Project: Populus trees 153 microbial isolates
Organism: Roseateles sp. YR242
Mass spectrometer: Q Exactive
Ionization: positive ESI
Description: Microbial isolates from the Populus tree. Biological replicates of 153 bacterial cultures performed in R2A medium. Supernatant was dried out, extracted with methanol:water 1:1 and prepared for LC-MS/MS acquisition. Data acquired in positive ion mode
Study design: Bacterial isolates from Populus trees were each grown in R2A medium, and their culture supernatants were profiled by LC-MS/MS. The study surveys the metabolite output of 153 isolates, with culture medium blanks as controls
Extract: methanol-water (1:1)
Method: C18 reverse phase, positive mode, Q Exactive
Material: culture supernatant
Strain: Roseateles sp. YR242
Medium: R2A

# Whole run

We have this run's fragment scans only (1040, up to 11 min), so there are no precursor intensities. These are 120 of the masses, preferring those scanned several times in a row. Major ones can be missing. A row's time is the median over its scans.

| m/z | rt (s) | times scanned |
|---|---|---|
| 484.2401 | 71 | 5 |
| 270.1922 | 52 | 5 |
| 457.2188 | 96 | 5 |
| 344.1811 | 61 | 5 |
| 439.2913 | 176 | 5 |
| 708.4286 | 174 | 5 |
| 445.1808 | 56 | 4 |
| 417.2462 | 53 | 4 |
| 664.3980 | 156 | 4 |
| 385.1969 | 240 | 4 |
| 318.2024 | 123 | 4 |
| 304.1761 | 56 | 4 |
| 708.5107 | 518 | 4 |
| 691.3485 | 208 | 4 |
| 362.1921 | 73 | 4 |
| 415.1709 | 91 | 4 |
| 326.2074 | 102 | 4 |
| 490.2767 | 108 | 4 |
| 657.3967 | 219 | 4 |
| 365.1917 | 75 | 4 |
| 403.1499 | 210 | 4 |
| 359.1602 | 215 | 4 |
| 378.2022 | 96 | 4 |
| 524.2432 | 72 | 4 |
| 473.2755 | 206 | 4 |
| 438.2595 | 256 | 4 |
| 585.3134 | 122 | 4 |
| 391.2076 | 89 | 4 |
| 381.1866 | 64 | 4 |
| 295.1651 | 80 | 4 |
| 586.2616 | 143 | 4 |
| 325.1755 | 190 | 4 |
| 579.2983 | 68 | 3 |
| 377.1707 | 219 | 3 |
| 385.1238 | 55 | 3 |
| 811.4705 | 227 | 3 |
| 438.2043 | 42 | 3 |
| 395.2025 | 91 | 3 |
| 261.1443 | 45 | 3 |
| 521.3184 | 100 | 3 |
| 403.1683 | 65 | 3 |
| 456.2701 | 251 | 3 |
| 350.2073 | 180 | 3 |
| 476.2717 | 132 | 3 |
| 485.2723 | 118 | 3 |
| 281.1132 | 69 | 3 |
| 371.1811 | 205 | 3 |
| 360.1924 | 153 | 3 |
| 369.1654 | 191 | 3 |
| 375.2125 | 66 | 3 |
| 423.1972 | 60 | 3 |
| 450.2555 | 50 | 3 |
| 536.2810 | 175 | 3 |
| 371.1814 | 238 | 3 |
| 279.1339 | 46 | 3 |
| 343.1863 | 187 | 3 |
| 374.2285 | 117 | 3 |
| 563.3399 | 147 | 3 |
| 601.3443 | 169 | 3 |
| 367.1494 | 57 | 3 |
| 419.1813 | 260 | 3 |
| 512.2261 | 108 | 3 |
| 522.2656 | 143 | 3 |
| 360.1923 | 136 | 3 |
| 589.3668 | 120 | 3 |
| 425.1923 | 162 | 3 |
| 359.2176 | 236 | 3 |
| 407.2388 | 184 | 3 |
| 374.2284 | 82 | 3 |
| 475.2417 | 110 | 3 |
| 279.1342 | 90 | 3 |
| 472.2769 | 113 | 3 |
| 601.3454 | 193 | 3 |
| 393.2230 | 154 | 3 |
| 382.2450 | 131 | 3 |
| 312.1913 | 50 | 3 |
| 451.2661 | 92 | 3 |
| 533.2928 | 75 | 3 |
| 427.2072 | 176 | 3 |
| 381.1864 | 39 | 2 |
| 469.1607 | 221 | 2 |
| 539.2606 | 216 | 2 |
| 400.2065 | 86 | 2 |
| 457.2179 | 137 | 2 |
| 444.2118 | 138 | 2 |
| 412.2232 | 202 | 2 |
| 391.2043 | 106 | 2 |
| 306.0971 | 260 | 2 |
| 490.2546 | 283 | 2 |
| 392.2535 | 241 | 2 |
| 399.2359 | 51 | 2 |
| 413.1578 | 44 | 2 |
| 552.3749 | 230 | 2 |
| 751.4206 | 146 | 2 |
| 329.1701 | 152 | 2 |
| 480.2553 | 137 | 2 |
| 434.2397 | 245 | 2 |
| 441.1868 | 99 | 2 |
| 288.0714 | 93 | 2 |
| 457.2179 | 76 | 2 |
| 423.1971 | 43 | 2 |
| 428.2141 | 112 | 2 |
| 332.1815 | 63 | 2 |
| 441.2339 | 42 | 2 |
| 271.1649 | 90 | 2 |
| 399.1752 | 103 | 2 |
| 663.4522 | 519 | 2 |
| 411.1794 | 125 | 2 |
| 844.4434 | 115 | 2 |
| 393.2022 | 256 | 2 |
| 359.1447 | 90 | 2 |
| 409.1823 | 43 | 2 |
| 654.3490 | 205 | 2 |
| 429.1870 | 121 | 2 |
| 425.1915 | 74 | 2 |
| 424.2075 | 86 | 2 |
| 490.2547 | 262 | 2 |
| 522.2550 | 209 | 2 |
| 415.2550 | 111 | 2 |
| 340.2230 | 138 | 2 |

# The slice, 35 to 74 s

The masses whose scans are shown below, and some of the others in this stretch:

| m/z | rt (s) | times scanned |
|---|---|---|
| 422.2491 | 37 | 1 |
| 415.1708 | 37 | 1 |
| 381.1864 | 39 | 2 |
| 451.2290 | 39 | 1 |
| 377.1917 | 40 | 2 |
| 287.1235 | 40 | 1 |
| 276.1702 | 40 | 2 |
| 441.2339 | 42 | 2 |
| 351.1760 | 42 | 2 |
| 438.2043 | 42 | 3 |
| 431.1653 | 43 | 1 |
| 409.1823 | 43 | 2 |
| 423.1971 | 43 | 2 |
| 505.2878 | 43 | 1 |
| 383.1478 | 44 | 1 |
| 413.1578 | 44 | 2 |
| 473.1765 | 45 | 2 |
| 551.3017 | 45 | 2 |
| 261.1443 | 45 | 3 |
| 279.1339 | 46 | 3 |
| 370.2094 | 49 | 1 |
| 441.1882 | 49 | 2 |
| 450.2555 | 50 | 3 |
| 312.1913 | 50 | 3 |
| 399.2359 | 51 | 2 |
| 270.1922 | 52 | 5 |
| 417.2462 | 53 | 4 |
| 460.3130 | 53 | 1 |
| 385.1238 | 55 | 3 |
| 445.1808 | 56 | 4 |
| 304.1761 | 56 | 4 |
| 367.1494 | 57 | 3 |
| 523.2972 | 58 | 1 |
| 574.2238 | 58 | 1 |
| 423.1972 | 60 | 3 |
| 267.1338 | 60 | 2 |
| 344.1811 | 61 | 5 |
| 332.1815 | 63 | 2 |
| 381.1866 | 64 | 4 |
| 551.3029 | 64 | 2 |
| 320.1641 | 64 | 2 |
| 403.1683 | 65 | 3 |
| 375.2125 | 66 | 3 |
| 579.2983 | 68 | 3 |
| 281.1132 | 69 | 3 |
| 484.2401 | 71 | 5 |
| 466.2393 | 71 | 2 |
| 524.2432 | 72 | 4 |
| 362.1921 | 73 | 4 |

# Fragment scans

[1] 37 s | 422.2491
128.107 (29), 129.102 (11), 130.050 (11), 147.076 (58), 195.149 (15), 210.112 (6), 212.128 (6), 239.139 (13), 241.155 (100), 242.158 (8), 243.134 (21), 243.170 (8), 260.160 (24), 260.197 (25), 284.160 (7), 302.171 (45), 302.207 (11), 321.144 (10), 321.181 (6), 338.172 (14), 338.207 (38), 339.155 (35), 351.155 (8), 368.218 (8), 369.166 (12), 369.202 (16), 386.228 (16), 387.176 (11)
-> Ion C18H36N3O8+, likely [M+H]+ of C18H35N3O8; structure open. (p = 0.90).
Peaks: 386.228: C18H32N3O6+ | 369.202: C18H29N2O6+ | 368.218: C18H30N3O5+ | 338.207: C17H28N3O4+ | 338.172: C16H24N3O5+ | 321.181: C17H25N2O4+ | 302.207: C14H28N3O4+ | 302.171: C13H24N3O5+ | 260.197: C12H26N3O3+ | 260.160: C11H22N3O4+ | 243.170: C12H23N2O3+ | 243.134: C11H19N2O4+ | 241.155: C12H21N2O3+ | 212.128: C11H18NO3+ | 210.112: C11H16NO3+ | 195.149: C11H19N2O+ | 147.076: C5H11N2O3+ | 130.050: C5H8NO3+ | 128.107: C7H14NO+

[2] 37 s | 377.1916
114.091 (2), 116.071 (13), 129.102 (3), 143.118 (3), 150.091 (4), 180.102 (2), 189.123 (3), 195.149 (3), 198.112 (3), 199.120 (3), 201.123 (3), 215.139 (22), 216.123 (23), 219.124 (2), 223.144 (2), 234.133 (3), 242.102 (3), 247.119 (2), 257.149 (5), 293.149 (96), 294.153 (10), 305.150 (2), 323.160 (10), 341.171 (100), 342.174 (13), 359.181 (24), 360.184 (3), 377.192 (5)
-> Ion C16H29N2O8+, likely [M+H]+ of C16H28N2O8; structure open. (p = 0.87). Class: Carboxylic acids and derivatives.
Structure candidates for C16H28N2O8 [M+H]+, most likely first: CC(C)C(NCC(=O)C(O)C(O)C(O)CO)C(=O)N1CCCC1C(=O)O (in silico) 0.12 | none of these 0.88
Peaks: 377.192: C16H29N2O8+ precursor | 359.181: C16H27N2O7+ | 341.171: C16H25N2O6+ | 323.160: C16H23N2O5+ | 293.149: C15H21N2O4+ | 257.149: C12H21N2O4+ | 216.123: C10H18NO4+ | 215.139: C10H19N2O3+ | 116.071: C5H10NO2+

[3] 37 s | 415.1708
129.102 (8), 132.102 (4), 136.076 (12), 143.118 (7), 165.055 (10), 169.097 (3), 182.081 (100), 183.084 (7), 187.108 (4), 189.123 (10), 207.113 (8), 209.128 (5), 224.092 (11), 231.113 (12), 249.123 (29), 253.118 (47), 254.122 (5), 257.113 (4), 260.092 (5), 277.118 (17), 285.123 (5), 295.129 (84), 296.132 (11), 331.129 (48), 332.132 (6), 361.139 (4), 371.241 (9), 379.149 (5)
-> Ion C18H27N2O9+, likely [M+H]+ of C18H26N2O9; structure open. (p = 0.97). Class: Carboxylic acids and derivatives.
Peaks: 379.149: C18H23N2O7+ | 361.139: C18H21N2O6+ | 331.129: C17H19N2O5+ | 295.129: C14H19N2O5+ | 285.123: C16H17N2O3+ | 277.118: C14H17N2O4+ | 253.118: C12H17N2O4+ | 249.123: C13H17N2O3+ | 231.113: C13H15N2O2+ | 224.092: C11H14NO4+ | 209.128: C11H17N2O2+ | 207.113: C11H15N2O2+ | 189.123: C8H17N2O3+ | 187.108: C8H15N2O3+ | 182.081: C9H12NO3+ | 165.055: C9H9O3+ | 143.118: C7H15N2O+ | 136.076: C8H10NO+ | 132.102: C6H14NO2+

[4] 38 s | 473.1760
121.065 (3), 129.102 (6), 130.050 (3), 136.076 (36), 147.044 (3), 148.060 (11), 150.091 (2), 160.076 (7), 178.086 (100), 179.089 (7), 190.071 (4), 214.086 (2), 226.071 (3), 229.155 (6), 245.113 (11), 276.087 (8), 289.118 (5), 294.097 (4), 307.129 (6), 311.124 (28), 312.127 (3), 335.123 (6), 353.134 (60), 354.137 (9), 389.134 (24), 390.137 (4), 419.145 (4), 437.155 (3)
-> Ion C20H29N2O11+, likely [M+H]+ of C20H28N2O11; structure open. (p = 0.98). Class: Carboxylic acids and derivatives.
Peaks: 389.134: C19H21N2O7+ | 353.134: C16H21N2O7+ | 335.123: C16H19N2O6+ | 311.124: C14H19N2O6+ | 307.129: C15H19N2O5+ | 289.118: C15H17N2O4+ | 276.087: C14H14NO5+ | 245.113: C10H17N2O5+ | 229.155: C11H21N2O3+ | 178.086: C10H12NO2+ | 160.076: C10H10NO+ | 148.060: C5H10NO4+ | 136.076: C8H10NO+

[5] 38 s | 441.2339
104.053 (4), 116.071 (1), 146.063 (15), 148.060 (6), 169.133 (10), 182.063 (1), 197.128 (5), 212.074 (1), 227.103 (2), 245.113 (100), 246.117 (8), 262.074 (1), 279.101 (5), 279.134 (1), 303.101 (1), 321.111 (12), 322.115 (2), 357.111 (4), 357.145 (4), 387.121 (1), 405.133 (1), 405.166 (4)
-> Ion C20H33N4O7+, likely [M+H]+ of C20H32N4O7; structure open. (p = 0.98). Class: Polypeptides.
Structure candidates for C20H32N4O7 [M+H]+, most likely first: CC(C)C(NC(=O)C1CCCN1)C(=O)N1CCCC1C(=O)NC(CCC(=O)O)C(=O)O (in silico) 0.17 | none of these 0.83
Peaks: 279.101: C18H15O3+ | 245.113: C10H17N2O5+ | 197.128: C10H17N2O2+ | 169.133: C9H17N2O+ | 148.060: C5H10NO4+

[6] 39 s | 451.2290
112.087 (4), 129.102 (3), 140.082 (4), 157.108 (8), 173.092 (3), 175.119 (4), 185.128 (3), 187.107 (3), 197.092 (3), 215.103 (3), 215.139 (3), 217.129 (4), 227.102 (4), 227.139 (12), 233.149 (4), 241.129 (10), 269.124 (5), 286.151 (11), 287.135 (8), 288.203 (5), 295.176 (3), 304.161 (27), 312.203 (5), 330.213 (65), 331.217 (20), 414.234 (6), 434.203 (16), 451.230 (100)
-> Ion C20H31N6O6+, likely [M+H]+ of C20H30N6O6; structure open. (p = 0.99).
Structure candidates for C20H30N6O6 [M+H]+, most likely first: Arg-Glu-Phe, NC(N)=NCCCC(N)C(=O)NC(CCC(=O)O)C(=O)NC(Cc1ccccc1)C(=O)O 0.49 | none of these 0.51
Peaks: 451.230: C20H31N6O6+ precursor | 434.203: C20H28N5O6+ | 330.213: C14H28N5O4+ | 312.203: C14H26N5O3+ | 304.161: C11H22N5O5+ | 295.176: C14H23N4O3+ | 288.203: C12H26N5O3+ | 287.135: C11H19N4O5+ | 286.151: C11H20N5O4+ | 269.124: C11H17N4O4+ | 241.129: C10H17N4O3+ | 233.149: C10H21N2O4+ | 227.139: C11H19N2O3+ | 227.102: C10H15N2O4+ | 217.129: C8H17N4O3+ | 215.139: C10H19N2O3+ | 215.103: C9H15N2O4+ | 197.092: C9H13N2O3+ | 187.107: C8H15N2O3+ | 185.128: C9H17N2O2+ | 175.119: C6H15N4O2+ | 173.092: C7H13N2O3+ | 157.108: C6H13N4O+ | 140.082: C6H10N3O+ | 112.087: C5H10N3+

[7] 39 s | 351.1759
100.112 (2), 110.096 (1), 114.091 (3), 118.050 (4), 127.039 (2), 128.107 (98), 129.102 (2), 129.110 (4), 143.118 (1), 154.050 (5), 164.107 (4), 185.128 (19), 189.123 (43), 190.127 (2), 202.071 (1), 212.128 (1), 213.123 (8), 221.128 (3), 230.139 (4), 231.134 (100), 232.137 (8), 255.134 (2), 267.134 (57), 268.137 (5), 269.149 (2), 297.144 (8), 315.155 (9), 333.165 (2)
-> Ion C14H27N2O8+, likely [M+H]+ of C14H26N2O8; structure open. (p = 1.00).
Peaks: 315.155: C14H23N2O6+ | 297.144: C14H21N2O5+ | 267.134: C13H19N2O4+ | 231.134: C10H19N2O4+ | 213.123: C10H17N2O3+ | 189.123: C8H17N2O3+ | 185.128: C9H17N2O2+ | 154.050: C7H8NO3+ | 128.107: C7H14NO+ | 118.050: C4H8NO3+

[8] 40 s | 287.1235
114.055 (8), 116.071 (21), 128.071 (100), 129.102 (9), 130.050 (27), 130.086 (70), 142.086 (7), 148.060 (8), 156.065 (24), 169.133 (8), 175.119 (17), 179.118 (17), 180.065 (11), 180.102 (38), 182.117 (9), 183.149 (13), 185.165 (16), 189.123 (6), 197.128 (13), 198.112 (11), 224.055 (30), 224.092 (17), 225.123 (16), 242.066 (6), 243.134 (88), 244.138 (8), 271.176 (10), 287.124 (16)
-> The ion is C12H19N2O6+. (p = 0.99). Class: Carboxylic acids and derivatives.
Peaks: 287.124: C12H19N2O6+ precursor | 243.134: C11H19N2O4+ | 242.066: C10H12NO6+ | 225.123: C11H17N2O3+ | 224.092: C11H14NO4+ | 224.055: C10H10NO5+ | 198.112: C10H16NO3+ | 197.128: C10H17N2O2+ | 189.123: C8H17N2O3+ | 182.117: C10H16NO2+ | 180.102: C10H14NO2+ | 180.065: C9H10NO3+ | 179.118: C10H15N2O+ | 169.133: C9H17N2O+ | 156.065: C7H10NO3+ | 148.060: C5H10NO4+ | 142.086: C7H12NO2+ | 130.086: C6H12NO2+ | 130.050: C5H8NO3+ | 128.071: C6H10NO2+ | 116.071: C5H10NO2+ | 114.055: C5H8NO2+

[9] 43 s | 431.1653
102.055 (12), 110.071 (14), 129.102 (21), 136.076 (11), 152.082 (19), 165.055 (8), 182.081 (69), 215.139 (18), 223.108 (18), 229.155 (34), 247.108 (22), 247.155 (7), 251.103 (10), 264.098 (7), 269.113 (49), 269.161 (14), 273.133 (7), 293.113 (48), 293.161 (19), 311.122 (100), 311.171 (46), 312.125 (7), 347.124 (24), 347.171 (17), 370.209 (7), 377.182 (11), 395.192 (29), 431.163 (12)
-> Ion C18H27N2O10+, likely [M+H]+ of C18H26N2O10; structure open. (p = 0.99). Class: Carboxylic acids and derivatives.
Peaks: 431.163: C18H27N2O10+ precursor | 347.171: C16H27O8+ | 347.124: C17H19N2O6+ | 293.113: C14H17N2O5+ | 273.133: C13H21O6+ | 269.113: C12H17N2O5+ | 251.103: C12H15N2O4+ | 247.108: C13H15N2O3+ | 229.155: C11H21N2O3+ | 223.108: C11H15N2O3+ | 215.139: C10H19N2O3+ | 182.081: C9H12NO3+ | 165.055: C9H9O3+ | 136.076: C8H10NO+ | 102.055: C4H8NO2+

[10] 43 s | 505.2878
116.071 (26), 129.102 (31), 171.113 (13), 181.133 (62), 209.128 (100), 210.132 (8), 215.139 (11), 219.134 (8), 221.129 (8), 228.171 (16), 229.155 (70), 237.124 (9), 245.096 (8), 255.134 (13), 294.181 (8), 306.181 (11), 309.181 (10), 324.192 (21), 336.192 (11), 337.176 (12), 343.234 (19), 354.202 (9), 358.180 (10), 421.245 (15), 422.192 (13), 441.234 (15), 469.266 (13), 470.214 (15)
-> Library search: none. No confident formula. Precursor loses 2 H2O to 469.266, C6H10O5 to 343.234. Small ions: 171.113 C8H15N2O2+, 116.071 C5H10NO2+.

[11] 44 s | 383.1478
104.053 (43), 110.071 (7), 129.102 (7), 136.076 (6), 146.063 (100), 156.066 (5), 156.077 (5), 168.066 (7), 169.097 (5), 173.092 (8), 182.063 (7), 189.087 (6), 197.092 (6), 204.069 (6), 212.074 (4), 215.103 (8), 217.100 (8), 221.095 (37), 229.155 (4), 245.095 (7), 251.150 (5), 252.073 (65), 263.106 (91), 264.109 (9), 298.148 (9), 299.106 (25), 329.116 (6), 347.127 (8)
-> Ion C14H27N2O8S+, likely [M+H]+ of C14H26N2O8S; structure open. (p = 0.97). Class: Carboxylic acids and derivatives.
Peaks: 347.127: C14H23N2O6S+ | 329.116: C14H21N2O5S+ | 299.106: C13H19N2O4S+ | 263.106: C10H19N2O4S+ | 251.150: C11H23O6+ | 245.095: C10H17N2O3S+ | 229.155: C11H21N2O3+ | 221.095: C8H17N2O3S+ | 217.100: C9H17N2O2S+ | 215.103: C9H15N2O4+ | 204.069: C8H14NO3S+ | 197.092: C9H13N2O3+ | 189.087: C7H13N2O4+ | 182.063: C9H12NOS+ | 173.092: C7H13N2O3+ | 169.097: C8H13N2O2+ | 168.066: C8H10NO3+ | 156.066: C7H10NO3+ | 146.063: C6H12NOS+ | 136.076: C8H10NO+ | 104.053: C4H10NS+

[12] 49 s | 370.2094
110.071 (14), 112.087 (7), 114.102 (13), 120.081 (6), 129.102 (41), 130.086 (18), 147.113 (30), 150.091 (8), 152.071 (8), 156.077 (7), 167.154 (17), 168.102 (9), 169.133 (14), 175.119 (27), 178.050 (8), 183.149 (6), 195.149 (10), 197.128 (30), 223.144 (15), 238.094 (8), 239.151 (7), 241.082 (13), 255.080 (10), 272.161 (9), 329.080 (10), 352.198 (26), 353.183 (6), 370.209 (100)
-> Best ion formula, uncertain: C16H28N5O5+. (p = 0.72).
Peaks: 370.209: C16H28N5O5+ precursor | 353.183: C16H25N4O5+ | 352.198: C16H26N5O4+ | 272.161: C12H22N3O4+ | 241.082: C10H13N2O5+ | 239.151: C11H19N4O2+ | 238.094: C9H12N5O3+ | 223.144: C12H19N2O2+ | 197.128: C10H17N2O2+ | 195.149: C11H19N2O+ | 183.149: C10H19N2O+ | 178.050: C9H8NO3+ | 175.119: C6H15N4O2+ | 169.133: C9H17N2O+ | 168.102: C9H14NO2+ | 167.154: C10H19N2+ | 156.077: C6H10N3O2+ | 152.071: C8H10NO2+ | 150.091: C9H12NO+ | 147.113: C6H15N2O2+ | 130.086: C6H12NO2+ | 114.102: C5H12N3+ | 112.087: C5H10N3+ | 110.071: C5H8N3+

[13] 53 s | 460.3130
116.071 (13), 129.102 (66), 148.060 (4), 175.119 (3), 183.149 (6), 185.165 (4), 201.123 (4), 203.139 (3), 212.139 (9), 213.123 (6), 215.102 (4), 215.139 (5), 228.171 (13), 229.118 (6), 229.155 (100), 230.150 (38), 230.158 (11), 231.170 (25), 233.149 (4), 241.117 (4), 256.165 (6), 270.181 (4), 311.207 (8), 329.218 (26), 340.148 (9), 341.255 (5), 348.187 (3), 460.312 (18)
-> Ion C21H42N5O6+, likely [M+H]+ of C21H41N5O6; structure open. (p = 0.99).
Peaks: 460.312: C21H42N5O6+ precursor | 341.255: C17H33N4O3+ | 329.218: C15H29N4O4+ | 311.207: C15H27N4O3+ | 256.165: C12H22N3O3+ | 233.149: C10H21N2O4+ | 231.170: C11H23N2O3+ | 230.150: C10H20N3O3+ | 229.155: C11H21N2O3+ | 229.118: C10H17N2O4+ | 228.171: C11H22N3O2+ | 215.139: C10H19N2O3+ | 215.102: C9H15N2O4+ | 213.123: C10H17N2O3+ | 212.139: C10H18N3O2+ | 201.123: C9H17N2O3+ | 185.165: C10H21N2O+ | 183.149: C10H19N2O+ | 148.060: C5H10NO4+ | 116.071: C5H10NO2+

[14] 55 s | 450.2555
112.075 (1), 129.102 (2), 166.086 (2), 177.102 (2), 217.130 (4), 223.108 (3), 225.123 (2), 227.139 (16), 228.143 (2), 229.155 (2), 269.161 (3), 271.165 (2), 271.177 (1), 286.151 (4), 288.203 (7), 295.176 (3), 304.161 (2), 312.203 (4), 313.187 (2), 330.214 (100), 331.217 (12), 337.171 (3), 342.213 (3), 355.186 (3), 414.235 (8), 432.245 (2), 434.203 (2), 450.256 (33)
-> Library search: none. No confident formula.

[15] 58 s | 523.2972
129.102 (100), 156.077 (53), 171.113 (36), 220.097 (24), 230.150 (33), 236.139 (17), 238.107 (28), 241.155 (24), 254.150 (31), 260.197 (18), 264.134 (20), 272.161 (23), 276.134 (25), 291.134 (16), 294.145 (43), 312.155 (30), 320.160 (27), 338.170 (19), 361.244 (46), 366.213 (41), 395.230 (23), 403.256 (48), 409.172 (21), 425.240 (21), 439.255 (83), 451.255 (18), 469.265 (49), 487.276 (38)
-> Best ion formula, uncertain: C22H43N4O10+. (p = 0.75).
Peaks: 487.276: C22H39N4O8+ | 469.265: C22H37N4O7+ | 403.256: C18H35N4O6+ | 395.230: C19H31N4O5+ | 366.213: C16H32NO8+ | 361.244: C16H33N4O5+ | 276.134: C14H18N3O3+ | 272.161: C12H22N3O4+ | 264.134: C13H18N3O3+ | 260.197: C12H26N3O3+ | 254.150: C12H20N3O3+ | 241.155: C12H21N2O3+ | 238.107: C12H16NO4+ | 236.139: C12H18N3O2+ | 230.150: C10H20N3O3+ | 220.097: C12H14NO3+ | 171.113: C8H15N2O2+ | 156.077: C6H10N3O2+

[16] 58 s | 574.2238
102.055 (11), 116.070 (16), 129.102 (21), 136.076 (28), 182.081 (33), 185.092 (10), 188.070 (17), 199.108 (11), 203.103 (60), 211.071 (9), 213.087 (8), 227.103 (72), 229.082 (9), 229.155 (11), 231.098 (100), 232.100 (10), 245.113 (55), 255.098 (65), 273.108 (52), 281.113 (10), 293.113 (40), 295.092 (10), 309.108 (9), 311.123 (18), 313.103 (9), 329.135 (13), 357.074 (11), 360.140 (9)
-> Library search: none. Tentative formulas, best first: C24H36N3O13+, score 0.12. Small ions: 136.076 C8H10NO+, 116.070 C5H10NO2+, 102.055 C4H8NO2+. Possible markers: 136.076 (tyrosine immonium).

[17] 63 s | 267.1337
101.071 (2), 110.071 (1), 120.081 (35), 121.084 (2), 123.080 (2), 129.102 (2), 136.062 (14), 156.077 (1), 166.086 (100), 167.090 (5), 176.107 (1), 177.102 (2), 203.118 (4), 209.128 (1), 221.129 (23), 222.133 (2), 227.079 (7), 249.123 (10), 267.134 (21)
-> Likely H-Thr-Phe-OH, CC(O)C(N)C(=O)NC(Cc1ccccc1)C(=O)O or a close isomer (C13H18N2O4, [M+H]+). (p = 0.84). Class: Carboxylic acids and derivatives.
Peaks: 267.134: C13H19N2O4+ precursor | 249.123: C13H17N2O3+ | 221.129: C12H17N2O2+ | 166.086: C9H12NO2+

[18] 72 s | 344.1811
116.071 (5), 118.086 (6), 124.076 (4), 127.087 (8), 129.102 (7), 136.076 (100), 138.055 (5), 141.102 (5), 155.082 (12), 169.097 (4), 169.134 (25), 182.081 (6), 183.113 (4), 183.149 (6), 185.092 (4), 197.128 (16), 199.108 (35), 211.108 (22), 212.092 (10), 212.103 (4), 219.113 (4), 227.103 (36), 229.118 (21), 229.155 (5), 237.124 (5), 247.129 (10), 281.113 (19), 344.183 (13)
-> The ion is C15H26N3O6+. Possibly formed in the source. (p = 0.99).
Peaks: 344.183: C15H26N3O6+ precursor | 281.113: C13H17N2O5+ | 247.129: C10H19N2O5+ | 237.124: C12H17N2O3+ | 229.155: C11H21N2O3+ | 229.118: C10H17N2O4+ | 227.103: C10H15N2O4+ | 212.092: C10H14NO4+ | 211.108: C10H15N2O3+ | 199.108: C9H15N2O3+ | 197.128: C10H17N2O2+ | 183.149: C10H19N2O+ | 183.113: C9H15N2O2+ | 182.081: C9H12NO3+ | 169.134: C9H17N2O+ | 169.097: C8H13N2O2+ | 155.082: C7H11N2O2+ | 141.102: C7H13N2O+ | 138.055: C7H8NO2+ | 136.076: C8H10NO+ | 127.087: C6H11N2O+ | 118.086: C5H12NO2+ | 116.071: C5H10NO2+

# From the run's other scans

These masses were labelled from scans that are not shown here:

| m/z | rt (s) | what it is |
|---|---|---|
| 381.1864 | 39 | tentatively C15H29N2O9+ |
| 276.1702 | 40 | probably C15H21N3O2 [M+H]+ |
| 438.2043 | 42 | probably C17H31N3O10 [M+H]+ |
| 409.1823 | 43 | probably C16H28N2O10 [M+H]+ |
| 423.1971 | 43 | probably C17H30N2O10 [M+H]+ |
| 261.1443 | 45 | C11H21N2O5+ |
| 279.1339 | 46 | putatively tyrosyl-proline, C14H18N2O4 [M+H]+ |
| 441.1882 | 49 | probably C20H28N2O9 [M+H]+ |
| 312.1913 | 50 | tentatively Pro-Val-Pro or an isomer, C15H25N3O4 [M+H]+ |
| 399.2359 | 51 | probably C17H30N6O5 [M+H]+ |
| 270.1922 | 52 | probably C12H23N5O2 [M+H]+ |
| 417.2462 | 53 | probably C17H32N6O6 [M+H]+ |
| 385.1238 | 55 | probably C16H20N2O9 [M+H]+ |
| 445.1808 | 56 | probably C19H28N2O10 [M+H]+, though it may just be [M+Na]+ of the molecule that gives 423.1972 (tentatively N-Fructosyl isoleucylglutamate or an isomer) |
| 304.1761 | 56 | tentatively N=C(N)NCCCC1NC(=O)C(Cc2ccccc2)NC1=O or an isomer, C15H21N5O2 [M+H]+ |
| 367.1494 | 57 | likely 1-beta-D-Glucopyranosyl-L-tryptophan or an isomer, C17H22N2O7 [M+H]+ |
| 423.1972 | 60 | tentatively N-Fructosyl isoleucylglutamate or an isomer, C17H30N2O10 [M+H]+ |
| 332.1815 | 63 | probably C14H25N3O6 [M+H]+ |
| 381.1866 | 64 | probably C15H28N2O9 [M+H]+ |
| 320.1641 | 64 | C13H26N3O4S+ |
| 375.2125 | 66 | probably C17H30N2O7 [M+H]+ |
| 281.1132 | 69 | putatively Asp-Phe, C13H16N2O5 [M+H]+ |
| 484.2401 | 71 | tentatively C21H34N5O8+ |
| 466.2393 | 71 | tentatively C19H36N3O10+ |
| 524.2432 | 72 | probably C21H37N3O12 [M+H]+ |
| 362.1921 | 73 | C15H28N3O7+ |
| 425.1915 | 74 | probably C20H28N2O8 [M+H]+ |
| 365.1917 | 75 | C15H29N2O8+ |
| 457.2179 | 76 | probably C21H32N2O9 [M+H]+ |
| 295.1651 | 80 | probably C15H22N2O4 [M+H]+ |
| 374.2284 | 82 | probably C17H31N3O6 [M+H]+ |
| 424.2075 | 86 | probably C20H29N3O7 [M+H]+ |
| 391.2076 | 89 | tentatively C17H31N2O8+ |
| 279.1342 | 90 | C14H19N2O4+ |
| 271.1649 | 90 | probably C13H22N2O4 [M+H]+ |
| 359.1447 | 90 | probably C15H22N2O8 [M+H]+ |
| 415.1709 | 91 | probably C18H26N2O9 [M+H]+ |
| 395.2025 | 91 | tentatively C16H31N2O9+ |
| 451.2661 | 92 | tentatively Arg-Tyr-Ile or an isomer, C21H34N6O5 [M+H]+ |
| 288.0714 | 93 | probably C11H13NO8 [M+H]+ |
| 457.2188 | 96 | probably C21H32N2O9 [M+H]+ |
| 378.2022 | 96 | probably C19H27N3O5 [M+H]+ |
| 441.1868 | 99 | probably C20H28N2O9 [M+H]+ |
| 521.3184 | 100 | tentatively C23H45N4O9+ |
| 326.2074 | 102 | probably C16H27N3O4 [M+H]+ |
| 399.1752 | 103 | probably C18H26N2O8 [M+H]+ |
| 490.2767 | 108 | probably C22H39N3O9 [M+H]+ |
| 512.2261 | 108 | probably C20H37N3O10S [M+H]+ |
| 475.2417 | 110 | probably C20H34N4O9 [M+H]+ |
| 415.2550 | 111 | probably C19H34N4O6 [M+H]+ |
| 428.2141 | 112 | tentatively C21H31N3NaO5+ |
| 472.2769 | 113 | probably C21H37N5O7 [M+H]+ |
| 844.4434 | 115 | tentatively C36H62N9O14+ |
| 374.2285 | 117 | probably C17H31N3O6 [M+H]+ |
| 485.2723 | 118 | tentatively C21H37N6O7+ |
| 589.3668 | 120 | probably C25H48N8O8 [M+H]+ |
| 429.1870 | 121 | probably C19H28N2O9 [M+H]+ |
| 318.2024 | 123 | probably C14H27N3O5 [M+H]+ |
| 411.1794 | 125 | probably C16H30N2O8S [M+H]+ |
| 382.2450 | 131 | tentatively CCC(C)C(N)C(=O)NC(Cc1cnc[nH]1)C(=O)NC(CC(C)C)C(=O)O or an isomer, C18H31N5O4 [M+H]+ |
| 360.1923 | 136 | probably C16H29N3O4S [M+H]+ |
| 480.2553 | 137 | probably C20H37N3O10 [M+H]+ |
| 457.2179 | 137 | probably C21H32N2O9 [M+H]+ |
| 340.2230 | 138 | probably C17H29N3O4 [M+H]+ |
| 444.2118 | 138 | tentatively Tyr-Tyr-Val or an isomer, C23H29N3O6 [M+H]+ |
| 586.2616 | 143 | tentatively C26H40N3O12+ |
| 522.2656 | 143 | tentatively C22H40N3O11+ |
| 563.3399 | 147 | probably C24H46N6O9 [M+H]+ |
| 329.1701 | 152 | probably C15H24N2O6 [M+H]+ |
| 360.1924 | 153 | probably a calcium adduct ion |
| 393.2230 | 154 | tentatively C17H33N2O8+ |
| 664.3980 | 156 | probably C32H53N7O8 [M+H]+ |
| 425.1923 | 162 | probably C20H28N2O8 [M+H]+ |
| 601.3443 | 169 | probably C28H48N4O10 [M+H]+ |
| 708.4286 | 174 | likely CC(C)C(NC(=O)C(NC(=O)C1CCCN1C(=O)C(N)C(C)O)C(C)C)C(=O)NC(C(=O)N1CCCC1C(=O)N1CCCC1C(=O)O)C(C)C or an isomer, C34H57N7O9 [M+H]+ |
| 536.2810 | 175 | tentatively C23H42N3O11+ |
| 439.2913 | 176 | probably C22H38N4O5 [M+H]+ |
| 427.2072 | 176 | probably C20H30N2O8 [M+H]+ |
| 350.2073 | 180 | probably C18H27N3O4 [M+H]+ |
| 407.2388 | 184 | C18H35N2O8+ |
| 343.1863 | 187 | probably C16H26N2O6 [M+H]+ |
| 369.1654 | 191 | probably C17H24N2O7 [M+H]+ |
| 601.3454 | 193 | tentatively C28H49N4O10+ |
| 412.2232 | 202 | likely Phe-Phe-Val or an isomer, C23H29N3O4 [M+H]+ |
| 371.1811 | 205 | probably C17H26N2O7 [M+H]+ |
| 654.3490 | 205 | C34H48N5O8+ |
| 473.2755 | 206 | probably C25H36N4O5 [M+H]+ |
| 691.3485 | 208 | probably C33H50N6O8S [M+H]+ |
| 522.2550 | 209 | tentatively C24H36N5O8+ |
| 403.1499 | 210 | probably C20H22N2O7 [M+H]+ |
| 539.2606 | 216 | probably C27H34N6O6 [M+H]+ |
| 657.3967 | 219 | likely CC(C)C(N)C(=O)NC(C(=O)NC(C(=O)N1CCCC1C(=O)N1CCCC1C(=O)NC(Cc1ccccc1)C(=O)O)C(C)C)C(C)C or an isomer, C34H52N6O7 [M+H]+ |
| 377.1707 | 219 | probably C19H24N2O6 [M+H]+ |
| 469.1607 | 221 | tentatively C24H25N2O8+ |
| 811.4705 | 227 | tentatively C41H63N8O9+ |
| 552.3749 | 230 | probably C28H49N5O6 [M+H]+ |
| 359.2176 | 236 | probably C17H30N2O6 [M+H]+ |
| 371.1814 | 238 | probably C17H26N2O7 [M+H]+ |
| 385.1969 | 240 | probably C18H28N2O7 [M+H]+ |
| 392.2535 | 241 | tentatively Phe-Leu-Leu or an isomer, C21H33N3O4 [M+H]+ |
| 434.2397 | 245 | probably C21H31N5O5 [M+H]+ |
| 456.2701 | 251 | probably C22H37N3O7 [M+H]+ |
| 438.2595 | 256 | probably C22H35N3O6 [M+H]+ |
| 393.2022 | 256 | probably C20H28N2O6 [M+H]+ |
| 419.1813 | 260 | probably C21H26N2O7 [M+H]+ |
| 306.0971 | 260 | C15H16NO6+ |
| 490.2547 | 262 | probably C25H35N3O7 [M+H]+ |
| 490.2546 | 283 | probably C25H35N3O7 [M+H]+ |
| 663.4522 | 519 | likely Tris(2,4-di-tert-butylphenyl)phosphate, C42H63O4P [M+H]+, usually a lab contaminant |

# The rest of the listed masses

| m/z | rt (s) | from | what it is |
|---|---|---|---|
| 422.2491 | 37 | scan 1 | probably C18H35N3O8 [M+H]+ |
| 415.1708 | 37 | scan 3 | probably C18H26N2O9 [M+H]+ |
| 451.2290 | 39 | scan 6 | probably C20H30N6O6 [M+H]+ |
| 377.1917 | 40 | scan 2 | probably C16H28N2O8 [M+H]+ |
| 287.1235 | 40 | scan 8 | C12H19N2O6+ |
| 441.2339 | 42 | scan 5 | probably C20H32N4O7 [M+H]+ |
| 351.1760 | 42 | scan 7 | probably C14H26N2O8 [M+H]+ |
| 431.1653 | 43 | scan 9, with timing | probably C18H26N2O10 [M+H]+, though it may just be [M+Na]+ of the molecule that gives 409.1823 (C16H28N2O10) |
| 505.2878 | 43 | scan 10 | no label |
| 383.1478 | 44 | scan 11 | probably C14H26N2O8S [M+H]+ |
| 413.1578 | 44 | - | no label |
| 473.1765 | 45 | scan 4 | probably C20H28N2O11 [M+H]+ |
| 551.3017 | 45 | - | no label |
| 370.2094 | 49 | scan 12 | tentatively C16H28N5O5+ |
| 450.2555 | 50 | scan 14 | no label |
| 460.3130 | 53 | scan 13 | probably C21H41N5O6 [M+H]+ |
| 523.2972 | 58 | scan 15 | tentatively C22H43N4O10+ |
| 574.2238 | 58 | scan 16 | no label |
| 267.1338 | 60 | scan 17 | likely H-Thr-Phe-OH or an isomer, C13H18N2O4 [M+H]+ |
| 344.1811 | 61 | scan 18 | C15H26N3O6+ |
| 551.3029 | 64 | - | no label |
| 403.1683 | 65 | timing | probably [M+Na]+ of the molecule that gives 381.1866 (C15H28N2O9) |
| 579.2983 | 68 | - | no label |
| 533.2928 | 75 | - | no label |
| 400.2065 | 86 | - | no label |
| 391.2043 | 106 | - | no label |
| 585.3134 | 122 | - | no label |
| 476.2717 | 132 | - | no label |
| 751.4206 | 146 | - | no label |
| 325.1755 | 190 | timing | probably [M+H-H2O]+ of the molecule that gives 343.1863 (C16H26N2O6) |
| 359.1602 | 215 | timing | probably [M+H-H2O]+ of the molecule that gives 377.1707 (C19H24N2O6) |
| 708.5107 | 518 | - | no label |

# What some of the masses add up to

- At 64 s, 2 masses probably come from one molecule, C15H28N2O9: 381.1866 [M+H]+ and 403.1683 [M+Na]+.
- At 187 s, 2 masses probably come from one molecule, C16H26N2O6: 343.1863 [M+H]+ and 325.1755 [M+H-H2O]+.
- At 219 s, 2 masses probably come from one molecule, C19H24N2O6: 377.1707 [M+H]+ and 359.1602 [M+H-H2O]+.